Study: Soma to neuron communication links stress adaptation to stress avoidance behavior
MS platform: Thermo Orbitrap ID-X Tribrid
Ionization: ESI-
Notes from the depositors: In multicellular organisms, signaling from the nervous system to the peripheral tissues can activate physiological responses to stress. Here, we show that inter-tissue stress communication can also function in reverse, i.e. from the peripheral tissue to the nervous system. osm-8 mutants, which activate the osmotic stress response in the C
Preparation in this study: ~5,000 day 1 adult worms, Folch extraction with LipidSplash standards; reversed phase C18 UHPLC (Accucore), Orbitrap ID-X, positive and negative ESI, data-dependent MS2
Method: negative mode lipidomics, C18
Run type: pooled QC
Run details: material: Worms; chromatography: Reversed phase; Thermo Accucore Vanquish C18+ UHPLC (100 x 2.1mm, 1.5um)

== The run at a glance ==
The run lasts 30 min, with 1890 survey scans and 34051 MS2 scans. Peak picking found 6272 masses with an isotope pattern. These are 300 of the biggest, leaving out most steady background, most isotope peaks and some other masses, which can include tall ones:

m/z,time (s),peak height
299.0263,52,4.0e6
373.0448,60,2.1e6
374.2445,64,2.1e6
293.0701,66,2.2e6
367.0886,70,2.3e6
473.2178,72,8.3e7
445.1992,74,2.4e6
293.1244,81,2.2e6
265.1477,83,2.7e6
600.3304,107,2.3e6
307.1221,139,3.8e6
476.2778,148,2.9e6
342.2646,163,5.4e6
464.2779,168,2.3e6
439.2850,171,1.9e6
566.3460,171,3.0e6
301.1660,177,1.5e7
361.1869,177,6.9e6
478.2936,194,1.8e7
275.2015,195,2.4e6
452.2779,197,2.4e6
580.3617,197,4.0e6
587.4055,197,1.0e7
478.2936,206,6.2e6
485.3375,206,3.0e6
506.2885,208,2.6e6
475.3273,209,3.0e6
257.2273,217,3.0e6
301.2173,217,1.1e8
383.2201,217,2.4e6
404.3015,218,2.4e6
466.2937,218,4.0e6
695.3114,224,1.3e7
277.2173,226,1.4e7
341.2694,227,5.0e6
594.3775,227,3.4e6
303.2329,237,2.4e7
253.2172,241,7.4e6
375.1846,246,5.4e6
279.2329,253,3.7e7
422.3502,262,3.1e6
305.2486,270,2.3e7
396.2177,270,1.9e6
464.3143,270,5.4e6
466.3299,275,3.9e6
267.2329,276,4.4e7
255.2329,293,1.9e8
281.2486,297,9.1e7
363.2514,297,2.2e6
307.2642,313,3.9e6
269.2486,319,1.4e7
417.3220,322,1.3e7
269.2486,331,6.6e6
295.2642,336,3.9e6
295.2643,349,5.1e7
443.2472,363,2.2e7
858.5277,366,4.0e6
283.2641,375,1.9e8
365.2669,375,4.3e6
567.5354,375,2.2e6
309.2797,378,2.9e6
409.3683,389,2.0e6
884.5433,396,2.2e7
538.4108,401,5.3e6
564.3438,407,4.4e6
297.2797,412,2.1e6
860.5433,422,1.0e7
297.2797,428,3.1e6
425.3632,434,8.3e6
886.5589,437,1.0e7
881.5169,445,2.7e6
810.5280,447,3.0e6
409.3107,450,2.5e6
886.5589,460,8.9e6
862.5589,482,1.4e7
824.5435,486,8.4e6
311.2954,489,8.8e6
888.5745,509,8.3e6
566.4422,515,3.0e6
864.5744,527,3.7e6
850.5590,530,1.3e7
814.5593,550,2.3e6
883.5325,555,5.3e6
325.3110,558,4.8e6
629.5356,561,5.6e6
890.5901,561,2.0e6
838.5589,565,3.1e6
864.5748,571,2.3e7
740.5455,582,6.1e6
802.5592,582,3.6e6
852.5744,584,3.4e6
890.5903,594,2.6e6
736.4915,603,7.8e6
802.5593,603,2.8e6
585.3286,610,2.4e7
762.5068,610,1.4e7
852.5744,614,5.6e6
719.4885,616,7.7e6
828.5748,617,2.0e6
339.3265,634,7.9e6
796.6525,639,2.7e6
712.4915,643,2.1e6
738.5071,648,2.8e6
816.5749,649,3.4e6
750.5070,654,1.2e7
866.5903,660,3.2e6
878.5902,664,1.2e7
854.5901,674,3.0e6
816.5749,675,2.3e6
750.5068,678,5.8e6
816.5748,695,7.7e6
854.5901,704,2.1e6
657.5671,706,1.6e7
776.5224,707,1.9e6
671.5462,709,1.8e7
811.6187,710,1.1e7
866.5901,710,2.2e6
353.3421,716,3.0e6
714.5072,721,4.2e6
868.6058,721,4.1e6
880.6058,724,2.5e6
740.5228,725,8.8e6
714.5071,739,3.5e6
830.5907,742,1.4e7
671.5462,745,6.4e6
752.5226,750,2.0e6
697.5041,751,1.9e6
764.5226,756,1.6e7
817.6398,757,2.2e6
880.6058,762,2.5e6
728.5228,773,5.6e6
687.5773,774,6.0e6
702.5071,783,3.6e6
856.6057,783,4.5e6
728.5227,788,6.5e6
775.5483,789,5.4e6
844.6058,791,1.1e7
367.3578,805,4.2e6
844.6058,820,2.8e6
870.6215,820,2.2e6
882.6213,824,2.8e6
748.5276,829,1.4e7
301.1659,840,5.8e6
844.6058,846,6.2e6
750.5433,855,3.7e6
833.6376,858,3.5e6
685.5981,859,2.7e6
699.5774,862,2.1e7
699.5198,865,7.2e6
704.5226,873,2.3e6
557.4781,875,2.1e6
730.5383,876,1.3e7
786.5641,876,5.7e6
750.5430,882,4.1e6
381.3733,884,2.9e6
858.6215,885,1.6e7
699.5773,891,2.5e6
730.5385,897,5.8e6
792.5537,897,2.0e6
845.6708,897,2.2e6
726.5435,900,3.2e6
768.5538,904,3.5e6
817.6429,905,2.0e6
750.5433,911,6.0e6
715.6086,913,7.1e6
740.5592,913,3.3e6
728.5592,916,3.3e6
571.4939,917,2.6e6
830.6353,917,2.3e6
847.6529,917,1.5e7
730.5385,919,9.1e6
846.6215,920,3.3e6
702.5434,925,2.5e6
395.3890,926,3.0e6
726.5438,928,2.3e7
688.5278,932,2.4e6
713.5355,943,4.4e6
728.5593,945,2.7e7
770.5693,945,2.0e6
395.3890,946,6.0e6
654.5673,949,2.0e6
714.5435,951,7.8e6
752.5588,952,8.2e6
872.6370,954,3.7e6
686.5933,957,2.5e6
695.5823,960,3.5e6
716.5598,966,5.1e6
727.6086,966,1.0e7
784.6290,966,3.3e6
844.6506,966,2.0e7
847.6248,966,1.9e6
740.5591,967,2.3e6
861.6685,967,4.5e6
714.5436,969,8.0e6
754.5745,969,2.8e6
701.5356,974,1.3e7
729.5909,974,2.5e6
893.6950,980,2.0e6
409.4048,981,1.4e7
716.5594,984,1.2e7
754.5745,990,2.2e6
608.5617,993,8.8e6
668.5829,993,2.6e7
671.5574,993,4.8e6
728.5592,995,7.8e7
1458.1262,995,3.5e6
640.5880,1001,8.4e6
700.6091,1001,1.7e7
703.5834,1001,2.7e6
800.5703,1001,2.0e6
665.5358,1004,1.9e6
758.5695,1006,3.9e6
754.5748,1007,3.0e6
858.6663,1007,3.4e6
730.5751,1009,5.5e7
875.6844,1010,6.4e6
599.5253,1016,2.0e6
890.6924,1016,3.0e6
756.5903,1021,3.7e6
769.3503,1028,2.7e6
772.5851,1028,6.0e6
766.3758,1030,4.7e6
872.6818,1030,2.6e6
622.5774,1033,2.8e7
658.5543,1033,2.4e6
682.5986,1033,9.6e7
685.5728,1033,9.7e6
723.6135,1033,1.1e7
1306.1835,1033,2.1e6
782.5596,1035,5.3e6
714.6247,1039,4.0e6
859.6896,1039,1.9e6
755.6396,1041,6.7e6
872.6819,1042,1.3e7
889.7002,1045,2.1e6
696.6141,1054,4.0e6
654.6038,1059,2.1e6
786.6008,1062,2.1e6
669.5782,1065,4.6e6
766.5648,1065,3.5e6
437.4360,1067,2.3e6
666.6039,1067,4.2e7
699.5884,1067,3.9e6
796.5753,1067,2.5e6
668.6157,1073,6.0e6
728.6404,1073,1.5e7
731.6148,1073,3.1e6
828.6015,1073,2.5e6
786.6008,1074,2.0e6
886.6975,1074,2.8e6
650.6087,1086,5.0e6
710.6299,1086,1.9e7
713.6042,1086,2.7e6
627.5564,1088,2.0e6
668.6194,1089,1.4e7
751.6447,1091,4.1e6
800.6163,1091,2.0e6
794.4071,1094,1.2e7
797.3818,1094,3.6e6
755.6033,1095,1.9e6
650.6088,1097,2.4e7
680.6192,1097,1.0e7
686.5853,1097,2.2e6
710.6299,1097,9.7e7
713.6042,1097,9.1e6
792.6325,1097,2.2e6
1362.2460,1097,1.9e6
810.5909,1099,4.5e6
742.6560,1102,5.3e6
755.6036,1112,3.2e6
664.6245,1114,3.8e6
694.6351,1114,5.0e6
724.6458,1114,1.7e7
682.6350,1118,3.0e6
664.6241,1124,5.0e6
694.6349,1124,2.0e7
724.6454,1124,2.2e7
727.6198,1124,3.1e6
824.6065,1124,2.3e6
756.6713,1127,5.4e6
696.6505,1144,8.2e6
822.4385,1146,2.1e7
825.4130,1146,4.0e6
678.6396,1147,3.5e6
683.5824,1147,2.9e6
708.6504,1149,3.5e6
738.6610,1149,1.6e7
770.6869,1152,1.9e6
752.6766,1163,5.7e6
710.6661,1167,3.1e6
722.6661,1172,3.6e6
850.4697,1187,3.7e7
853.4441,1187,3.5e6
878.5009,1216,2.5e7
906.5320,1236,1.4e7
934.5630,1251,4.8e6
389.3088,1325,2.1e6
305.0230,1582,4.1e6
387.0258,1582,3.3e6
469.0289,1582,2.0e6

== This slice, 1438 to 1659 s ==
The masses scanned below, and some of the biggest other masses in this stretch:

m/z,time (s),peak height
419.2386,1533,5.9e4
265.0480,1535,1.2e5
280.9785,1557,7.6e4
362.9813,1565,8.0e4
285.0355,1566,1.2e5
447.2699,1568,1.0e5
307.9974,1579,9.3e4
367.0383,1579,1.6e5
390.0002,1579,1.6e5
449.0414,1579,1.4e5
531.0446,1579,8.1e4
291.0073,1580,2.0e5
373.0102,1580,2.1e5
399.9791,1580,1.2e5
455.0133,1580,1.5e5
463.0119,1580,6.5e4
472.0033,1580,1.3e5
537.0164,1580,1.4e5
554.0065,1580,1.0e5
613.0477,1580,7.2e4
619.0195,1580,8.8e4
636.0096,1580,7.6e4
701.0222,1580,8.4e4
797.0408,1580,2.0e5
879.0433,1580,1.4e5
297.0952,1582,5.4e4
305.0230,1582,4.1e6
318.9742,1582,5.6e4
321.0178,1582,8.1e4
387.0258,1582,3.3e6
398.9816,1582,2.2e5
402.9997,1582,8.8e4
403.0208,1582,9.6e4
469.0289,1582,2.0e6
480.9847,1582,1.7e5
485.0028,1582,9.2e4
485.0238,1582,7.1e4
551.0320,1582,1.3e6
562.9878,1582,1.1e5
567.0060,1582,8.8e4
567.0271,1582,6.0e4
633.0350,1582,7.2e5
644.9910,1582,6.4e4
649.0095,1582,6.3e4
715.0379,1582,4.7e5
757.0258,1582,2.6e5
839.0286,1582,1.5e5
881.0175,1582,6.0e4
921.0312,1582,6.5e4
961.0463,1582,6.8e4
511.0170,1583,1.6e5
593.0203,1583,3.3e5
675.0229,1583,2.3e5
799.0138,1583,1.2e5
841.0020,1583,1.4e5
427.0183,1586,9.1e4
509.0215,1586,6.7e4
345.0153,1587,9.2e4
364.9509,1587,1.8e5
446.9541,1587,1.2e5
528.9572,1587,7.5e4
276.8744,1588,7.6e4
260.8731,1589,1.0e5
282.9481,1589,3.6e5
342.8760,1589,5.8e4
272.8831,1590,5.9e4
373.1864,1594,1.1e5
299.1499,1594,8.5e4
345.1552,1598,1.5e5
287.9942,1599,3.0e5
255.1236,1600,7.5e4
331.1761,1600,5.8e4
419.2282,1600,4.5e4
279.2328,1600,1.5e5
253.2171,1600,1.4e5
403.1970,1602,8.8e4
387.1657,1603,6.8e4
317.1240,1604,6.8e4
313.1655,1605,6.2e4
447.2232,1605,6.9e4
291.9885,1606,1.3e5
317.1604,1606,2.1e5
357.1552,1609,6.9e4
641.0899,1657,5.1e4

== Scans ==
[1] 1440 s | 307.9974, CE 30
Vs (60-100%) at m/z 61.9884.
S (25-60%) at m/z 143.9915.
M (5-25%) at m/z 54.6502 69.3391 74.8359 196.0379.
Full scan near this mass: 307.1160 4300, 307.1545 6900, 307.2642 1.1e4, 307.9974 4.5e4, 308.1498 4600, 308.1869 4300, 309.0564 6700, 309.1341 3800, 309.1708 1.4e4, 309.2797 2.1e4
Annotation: Reads as salt cluster ion (C6H9NO9Na3-). This scan alone may not settle the call.

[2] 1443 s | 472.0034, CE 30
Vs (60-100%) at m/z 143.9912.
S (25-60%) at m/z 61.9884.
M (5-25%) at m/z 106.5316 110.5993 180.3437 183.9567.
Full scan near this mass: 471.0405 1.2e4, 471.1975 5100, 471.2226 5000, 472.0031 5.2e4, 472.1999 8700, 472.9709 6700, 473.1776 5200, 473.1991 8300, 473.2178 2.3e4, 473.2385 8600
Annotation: Reads as salt cluster ion (C10H15NO13Na5-). This scan alone may not settle the call.

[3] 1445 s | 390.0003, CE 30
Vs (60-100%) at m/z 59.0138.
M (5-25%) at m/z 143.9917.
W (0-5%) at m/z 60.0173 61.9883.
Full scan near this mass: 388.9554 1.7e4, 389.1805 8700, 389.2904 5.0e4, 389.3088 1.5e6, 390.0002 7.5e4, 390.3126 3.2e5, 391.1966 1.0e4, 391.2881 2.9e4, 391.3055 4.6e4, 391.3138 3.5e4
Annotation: Reads as salt cluster ion (C8H12NO11Na4-). The spectrum may be mixed.

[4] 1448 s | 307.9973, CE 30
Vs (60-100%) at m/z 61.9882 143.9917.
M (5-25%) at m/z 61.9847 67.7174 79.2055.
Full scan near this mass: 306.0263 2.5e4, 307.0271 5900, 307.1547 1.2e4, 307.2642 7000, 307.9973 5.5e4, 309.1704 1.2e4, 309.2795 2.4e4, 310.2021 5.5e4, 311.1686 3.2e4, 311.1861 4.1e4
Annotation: Reads as salt cluster ion (C6H9NO9Na3-). This scan alone may not settle the call.

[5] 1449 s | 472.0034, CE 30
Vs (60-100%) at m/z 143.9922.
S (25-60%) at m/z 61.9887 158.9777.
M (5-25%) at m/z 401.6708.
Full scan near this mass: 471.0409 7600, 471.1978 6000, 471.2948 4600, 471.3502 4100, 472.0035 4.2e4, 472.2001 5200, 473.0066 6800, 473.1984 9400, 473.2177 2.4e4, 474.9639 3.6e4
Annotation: Reads as salt cluster ion (C10H15NO13Na5-). This scan alone may not settle the call.

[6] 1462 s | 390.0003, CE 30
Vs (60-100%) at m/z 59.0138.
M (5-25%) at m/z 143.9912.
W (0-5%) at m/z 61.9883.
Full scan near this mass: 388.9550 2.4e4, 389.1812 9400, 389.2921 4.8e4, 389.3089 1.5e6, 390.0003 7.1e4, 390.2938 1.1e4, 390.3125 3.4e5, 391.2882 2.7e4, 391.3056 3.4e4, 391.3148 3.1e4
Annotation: Reads as salt cluster ion (C8H12NO11Na4-). The spectrum may be mixed.

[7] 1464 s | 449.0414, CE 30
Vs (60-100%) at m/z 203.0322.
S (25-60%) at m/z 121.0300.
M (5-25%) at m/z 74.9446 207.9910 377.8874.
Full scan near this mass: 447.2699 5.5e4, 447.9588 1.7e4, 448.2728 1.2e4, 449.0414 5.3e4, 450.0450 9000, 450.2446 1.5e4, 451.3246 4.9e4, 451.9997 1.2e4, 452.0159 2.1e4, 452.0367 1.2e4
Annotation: Tentative formulas, best first: C17H15N4O7P2- 0.12.

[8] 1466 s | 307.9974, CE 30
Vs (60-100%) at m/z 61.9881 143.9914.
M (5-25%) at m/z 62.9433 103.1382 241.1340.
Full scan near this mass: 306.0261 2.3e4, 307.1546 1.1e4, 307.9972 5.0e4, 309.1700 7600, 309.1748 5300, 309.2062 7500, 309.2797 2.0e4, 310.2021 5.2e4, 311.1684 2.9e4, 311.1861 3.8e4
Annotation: Reads as salt cluster ion (C6H9NO9Na3-).

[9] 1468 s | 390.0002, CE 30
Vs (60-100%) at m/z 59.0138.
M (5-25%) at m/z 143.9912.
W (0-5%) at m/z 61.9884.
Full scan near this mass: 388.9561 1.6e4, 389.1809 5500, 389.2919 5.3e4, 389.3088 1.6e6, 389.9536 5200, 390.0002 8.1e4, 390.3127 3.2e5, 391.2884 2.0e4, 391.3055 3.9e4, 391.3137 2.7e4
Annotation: Reads as salt cluster ion (C8H12NO11Na4-). The spectrum may be mixed.

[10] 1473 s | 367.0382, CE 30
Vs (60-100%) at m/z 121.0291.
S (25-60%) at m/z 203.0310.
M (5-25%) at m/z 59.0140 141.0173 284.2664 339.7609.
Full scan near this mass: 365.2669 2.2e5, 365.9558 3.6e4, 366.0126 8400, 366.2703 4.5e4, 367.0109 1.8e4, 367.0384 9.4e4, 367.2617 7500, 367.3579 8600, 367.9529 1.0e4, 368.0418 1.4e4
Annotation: Not annotated.

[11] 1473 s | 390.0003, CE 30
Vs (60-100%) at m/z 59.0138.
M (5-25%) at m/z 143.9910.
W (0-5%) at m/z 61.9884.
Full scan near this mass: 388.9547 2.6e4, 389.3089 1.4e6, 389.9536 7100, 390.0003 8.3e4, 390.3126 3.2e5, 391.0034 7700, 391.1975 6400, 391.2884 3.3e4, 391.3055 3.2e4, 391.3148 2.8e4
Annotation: Reads as salt cluster ion (C8H12NO11Na4-). The spectrum may be mixed.

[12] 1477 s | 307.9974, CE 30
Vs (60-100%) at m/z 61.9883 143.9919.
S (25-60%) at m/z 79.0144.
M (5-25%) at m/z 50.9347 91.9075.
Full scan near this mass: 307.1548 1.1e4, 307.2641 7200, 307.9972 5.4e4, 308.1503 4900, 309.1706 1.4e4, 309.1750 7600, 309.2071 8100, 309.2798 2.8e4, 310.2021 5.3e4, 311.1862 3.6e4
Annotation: Reads as salt cluster ion (C6H9NO9Na3-). This scan alone may not settle the call.

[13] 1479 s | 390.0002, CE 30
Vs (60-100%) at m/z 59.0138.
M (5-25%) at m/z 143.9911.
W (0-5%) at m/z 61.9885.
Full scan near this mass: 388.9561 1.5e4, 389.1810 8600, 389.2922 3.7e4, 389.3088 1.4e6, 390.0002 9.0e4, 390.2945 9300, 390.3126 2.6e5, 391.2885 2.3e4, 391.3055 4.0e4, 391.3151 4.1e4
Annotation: Reads as salt cluster ion (C8H12NO11Na4-). The spectrum may be mixed.

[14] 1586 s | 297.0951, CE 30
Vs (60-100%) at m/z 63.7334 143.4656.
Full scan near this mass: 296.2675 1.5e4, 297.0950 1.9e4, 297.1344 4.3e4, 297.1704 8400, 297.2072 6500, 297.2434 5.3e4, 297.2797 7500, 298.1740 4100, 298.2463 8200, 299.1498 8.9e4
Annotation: Ion formula probably C12H18NaO7-. This ion alone may not settle the call. The spectrum may be mixed.

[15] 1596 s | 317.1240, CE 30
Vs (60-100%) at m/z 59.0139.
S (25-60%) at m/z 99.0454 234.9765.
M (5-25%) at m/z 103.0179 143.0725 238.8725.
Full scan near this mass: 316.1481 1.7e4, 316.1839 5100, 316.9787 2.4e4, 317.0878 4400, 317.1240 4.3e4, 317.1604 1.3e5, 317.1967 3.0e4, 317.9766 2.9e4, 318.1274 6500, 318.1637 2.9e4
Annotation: Composition C14H21O8-; not identified further. This scan alone may not settle the call. The spectrum may be mixed.
Assigned peaks:
59.0139 C2H3O2-
99.0454 C5H7O2-

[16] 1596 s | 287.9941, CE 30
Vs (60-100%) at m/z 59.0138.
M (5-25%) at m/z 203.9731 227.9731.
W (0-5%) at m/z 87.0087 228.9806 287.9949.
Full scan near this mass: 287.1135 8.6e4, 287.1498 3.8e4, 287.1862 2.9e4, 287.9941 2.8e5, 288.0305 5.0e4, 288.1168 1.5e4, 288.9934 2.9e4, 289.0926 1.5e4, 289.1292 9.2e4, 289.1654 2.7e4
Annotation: Tentative formulas, best first: C8H8N3O5P2- 0.65; C6H11NO8PS- 0.26. Top candidate: [M-H]- of C8H9N3O5P2. If C8H8N3O5P2-: fragment formulas: 227.9731 C6H4N3O3P2-, 203.9731 C4H4N3O3P2-, 59.0138 C2H3O2-. Precursor loses C2H4O2 to 227.9731.

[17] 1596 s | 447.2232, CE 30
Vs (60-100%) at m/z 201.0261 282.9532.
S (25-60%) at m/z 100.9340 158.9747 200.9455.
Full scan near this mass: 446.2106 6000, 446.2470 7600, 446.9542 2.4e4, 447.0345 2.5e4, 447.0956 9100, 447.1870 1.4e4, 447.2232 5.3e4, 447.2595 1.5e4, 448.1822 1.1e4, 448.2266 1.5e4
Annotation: Ion formula probably C21H35O10-. This scan alone may not settle the call. Much of the strong signal is not assigned to this ion. The spectrum may be mixed.

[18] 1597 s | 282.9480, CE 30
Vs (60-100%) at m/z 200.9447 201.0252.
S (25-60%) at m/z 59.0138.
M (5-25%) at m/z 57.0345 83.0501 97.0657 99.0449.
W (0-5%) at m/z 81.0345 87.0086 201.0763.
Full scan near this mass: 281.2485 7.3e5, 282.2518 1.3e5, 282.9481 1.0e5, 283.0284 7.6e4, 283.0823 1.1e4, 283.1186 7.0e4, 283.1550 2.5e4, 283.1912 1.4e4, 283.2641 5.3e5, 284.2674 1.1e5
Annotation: Not annotated. The spectrum may be mixed.

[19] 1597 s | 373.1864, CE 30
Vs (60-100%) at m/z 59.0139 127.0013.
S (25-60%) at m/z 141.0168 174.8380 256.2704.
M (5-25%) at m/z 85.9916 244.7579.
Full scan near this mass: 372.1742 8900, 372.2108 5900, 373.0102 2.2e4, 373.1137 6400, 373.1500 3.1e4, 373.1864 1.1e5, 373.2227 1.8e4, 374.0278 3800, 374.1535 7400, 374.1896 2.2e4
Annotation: Ion formula probably C18H29O8-. This scan alone may not settle the call. Much of the strong signal is not assigned to this ion.

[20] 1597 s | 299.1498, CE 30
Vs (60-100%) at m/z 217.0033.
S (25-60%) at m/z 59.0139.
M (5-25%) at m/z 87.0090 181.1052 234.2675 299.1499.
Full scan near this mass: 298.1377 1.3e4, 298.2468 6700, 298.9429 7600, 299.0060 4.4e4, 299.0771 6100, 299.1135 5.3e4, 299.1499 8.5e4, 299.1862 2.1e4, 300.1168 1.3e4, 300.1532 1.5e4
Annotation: Ion formula probably C15H23O6-. This scan alone may not settle the call. Much of the strong signal is not assigned to this ion. The spectrum may be mixed.

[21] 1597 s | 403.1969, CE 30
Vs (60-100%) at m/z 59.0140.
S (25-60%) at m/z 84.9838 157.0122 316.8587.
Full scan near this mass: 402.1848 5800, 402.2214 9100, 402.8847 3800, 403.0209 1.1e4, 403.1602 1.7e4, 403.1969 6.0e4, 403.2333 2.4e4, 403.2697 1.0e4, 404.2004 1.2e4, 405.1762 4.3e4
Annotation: Ion formula probably C19H31O9-. Much of the strong signal is not assigned to this ion. The spectrum may be mixed.

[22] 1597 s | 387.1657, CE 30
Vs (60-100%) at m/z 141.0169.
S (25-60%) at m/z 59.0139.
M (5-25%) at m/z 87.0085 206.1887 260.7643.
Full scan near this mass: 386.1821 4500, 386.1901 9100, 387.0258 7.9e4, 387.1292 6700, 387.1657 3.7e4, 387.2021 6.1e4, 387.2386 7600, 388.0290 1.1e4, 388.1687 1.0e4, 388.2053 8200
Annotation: Ion formula probably C18H27O9-. This scan alone may not settle the call. Much of the strong signal is not assigned to this ion. The spectrum may be mixed.

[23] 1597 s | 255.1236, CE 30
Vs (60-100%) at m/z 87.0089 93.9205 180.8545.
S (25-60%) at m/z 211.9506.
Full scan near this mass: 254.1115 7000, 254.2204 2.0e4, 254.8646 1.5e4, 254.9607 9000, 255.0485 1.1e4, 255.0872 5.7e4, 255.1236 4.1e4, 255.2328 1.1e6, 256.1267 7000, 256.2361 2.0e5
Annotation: Ion formula probably C13H19O5-. The spectrum may be mixed.

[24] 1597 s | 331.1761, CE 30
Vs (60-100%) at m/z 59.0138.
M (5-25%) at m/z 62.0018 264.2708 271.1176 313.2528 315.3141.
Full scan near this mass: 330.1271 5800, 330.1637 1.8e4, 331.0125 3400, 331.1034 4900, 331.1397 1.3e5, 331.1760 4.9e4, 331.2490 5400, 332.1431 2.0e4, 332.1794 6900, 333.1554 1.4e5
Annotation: Ion formula probably C16H27O7-. The spectrum may be mixed.
Assigned peaks:
59.0138 C2H3O2-
271.1176 C13H19O6- loss of C3H8O

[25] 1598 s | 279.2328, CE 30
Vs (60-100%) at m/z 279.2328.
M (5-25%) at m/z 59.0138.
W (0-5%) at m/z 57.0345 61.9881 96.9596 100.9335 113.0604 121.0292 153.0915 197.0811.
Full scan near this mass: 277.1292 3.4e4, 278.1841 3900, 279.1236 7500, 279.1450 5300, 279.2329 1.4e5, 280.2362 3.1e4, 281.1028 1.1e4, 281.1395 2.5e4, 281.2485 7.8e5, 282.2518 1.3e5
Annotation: Composition C18H31O2-; not identified further.

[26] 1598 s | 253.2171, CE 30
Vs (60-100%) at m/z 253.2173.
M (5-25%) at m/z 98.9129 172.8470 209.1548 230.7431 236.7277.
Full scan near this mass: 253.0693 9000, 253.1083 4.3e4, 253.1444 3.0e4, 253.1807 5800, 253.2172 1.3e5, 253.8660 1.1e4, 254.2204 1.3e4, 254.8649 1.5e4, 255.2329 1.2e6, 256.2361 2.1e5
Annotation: C16H29O2-; most likely C16H30O2 as [M-H]-. No structure assigned.

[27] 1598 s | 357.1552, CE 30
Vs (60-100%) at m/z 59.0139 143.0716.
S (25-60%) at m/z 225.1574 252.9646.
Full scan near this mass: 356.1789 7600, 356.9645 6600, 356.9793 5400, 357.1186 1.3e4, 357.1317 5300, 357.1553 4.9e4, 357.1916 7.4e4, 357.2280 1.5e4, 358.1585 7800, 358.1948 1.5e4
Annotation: Ion formula probably C17H25O8-. The spectrum may be mixed.
Assigned peaks:
59.0139 C2H3O2-
143.0716 C7H11O3-

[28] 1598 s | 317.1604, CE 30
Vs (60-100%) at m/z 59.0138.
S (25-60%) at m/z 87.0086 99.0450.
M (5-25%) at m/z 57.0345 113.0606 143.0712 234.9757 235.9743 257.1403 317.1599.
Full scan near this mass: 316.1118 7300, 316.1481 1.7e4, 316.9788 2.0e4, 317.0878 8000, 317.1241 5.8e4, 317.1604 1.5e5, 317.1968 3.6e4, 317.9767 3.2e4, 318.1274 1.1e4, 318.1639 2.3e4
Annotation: Ion formula probably C15H25O7-.
Assigned peaks:
57.0345 C3H5O-
59.0138 C2H3O2-
87.0086 C3H3O3-
99.0450 C5H7O2-
113.0606 C6H9O2-
143.0712 C7H11O3-
257.1403 C13H21O5- loss of C2H4O2
317.1599 C15H25O7- precursor

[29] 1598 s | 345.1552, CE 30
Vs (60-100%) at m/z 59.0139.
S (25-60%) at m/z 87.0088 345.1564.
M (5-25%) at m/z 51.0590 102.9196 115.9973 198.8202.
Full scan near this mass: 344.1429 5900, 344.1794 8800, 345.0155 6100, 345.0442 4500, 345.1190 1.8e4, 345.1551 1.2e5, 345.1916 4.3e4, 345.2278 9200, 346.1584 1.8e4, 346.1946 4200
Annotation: Ion formula probably C16H25O8-.
Assigned peaks:
59.0139 C2H3O2-
87.0088 C3H3O3-
345.1564 C16H25O8- precursor

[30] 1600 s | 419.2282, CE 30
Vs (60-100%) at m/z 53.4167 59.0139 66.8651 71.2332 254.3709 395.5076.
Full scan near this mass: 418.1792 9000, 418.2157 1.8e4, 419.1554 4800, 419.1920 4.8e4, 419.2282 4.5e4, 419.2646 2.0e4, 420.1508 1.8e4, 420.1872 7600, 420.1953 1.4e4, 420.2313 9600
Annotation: Ion formula probably C20H35O9-. This scan alone may not settle the call. Much of the strong signal is not assigned to this ion. The spectrum may be mixed.

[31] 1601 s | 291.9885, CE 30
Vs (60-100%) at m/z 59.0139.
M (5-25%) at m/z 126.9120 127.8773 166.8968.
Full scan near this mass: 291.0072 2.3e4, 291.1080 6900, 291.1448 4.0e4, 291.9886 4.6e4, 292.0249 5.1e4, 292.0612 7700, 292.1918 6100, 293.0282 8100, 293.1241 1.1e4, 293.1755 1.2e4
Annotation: Likely inorganic or metal-containing ion. This scan alone may not settle the call. The spectrum may be mixed.

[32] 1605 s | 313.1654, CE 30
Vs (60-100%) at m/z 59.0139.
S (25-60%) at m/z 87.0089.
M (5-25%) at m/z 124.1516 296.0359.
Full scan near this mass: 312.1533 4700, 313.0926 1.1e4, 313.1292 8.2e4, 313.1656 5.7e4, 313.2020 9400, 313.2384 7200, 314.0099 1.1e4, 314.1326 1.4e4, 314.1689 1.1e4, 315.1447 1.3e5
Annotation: Composition C16H25O6-; not identified further.
Assigned peaks:
59.0139 C2H3O2-
87.0089 C3H3O3-

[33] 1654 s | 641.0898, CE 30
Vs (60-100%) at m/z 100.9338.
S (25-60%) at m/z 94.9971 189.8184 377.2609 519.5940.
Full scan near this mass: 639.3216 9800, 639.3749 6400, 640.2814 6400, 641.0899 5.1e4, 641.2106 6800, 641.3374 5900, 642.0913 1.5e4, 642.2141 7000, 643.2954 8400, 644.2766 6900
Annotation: Likely inorganic or metal-containing ion.

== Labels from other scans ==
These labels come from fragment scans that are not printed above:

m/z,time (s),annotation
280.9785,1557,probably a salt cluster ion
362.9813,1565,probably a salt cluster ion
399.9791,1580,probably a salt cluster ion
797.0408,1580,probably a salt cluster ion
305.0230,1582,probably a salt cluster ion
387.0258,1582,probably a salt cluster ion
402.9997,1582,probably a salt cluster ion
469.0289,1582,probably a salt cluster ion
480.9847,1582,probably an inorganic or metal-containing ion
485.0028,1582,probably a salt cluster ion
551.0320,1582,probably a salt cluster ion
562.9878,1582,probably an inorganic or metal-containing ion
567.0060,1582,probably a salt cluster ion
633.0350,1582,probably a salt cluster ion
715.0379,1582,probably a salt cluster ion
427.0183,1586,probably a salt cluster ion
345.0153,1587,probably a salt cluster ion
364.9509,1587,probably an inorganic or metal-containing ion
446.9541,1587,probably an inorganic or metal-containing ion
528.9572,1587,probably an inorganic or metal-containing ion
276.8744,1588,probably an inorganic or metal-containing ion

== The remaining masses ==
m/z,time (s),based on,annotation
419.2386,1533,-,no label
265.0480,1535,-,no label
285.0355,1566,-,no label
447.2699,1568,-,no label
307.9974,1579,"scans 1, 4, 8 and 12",probably a salt cluster ion
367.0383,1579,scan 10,no label
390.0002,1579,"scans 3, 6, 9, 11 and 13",probably a salt cluster ion
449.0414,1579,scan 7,no label
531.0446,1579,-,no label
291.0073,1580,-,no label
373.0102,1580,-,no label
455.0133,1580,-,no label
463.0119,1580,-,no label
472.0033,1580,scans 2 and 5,probably a salt cluster ion
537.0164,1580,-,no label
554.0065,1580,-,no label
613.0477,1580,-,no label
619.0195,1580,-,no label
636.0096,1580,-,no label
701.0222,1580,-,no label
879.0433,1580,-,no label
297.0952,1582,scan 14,tentatively C12H18NaO7- (the spectrum may be mixed)
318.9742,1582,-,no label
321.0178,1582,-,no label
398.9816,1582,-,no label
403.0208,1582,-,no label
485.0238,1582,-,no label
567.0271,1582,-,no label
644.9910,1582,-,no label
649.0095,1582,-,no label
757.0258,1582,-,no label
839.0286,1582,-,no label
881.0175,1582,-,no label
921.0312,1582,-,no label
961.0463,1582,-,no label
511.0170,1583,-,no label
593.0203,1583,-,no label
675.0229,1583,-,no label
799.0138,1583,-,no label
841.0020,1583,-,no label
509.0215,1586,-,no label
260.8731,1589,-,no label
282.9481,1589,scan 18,no label
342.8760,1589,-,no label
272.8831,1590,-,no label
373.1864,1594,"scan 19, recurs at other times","tentatively C18H29O8- (the spectrum may be mixed) (perhaps background, or a peak's tail)"
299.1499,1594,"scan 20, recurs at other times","tentatively C15H23O6- (the spectrum may be mixed) (perhaps background, or a peak's tail)"
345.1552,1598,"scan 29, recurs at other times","tentatively C16H25O8- (perhaps background, or a peak's tail)"
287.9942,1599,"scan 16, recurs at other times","no label (perhaps background, or a peak's tail)"
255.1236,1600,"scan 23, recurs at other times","tentatively C13H19O5- (the spectrum may be mixed) (perhaps background, or a peak's tail)"
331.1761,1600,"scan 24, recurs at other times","tentatively C16H27O7- (the spectrum may be mixed) (perhaps background, or a peak's tail)"
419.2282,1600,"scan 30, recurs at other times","tentatively C20H35O9- (the spectrum may be mixed) (perhaps background, or a peak's tail)"
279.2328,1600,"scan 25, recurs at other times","probably C18H31O2- (perhaps background, or a peak's tail)"
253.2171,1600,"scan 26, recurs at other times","probably C16H30O2 [M-H]- (perhaps background, or a peak's tail)"
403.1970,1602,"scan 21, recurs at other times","tentatively C19H31O9- (the spectrum may be mixed) (perhaps background, or a peak's tail)"
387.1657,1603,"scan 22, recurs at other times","tentatively C18H27O9- (the spectrum may be mixed) (perhaps background, or a peak's tail)"
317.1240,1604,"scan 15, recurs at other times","probably C14H21O8- (the spectrum may be mixed) (perhaps background, or a peak's tail)"
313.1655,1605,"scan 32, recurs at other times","C16H25O6- (perhaps background, or a peak's tail)"
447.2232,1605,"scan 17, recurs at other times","tentatively C21H35O10- (the spectrum may be mixed) (perhaps background, or a peak's tail)"
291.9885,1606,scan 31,probably an inorganic or metal-containing ion
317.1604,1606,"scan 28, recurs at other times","tentatively C15H25O7- (perhaps background, or a peak's tail)"
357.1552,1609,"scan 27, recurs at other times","tentatively C17H25O8- (the spectrum may be mixed) (perhaps background, or a peak's tail)"
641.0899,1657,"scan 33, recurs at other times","probably an inorganic or metal-containing ion (perhaps background, or a peak's tail)"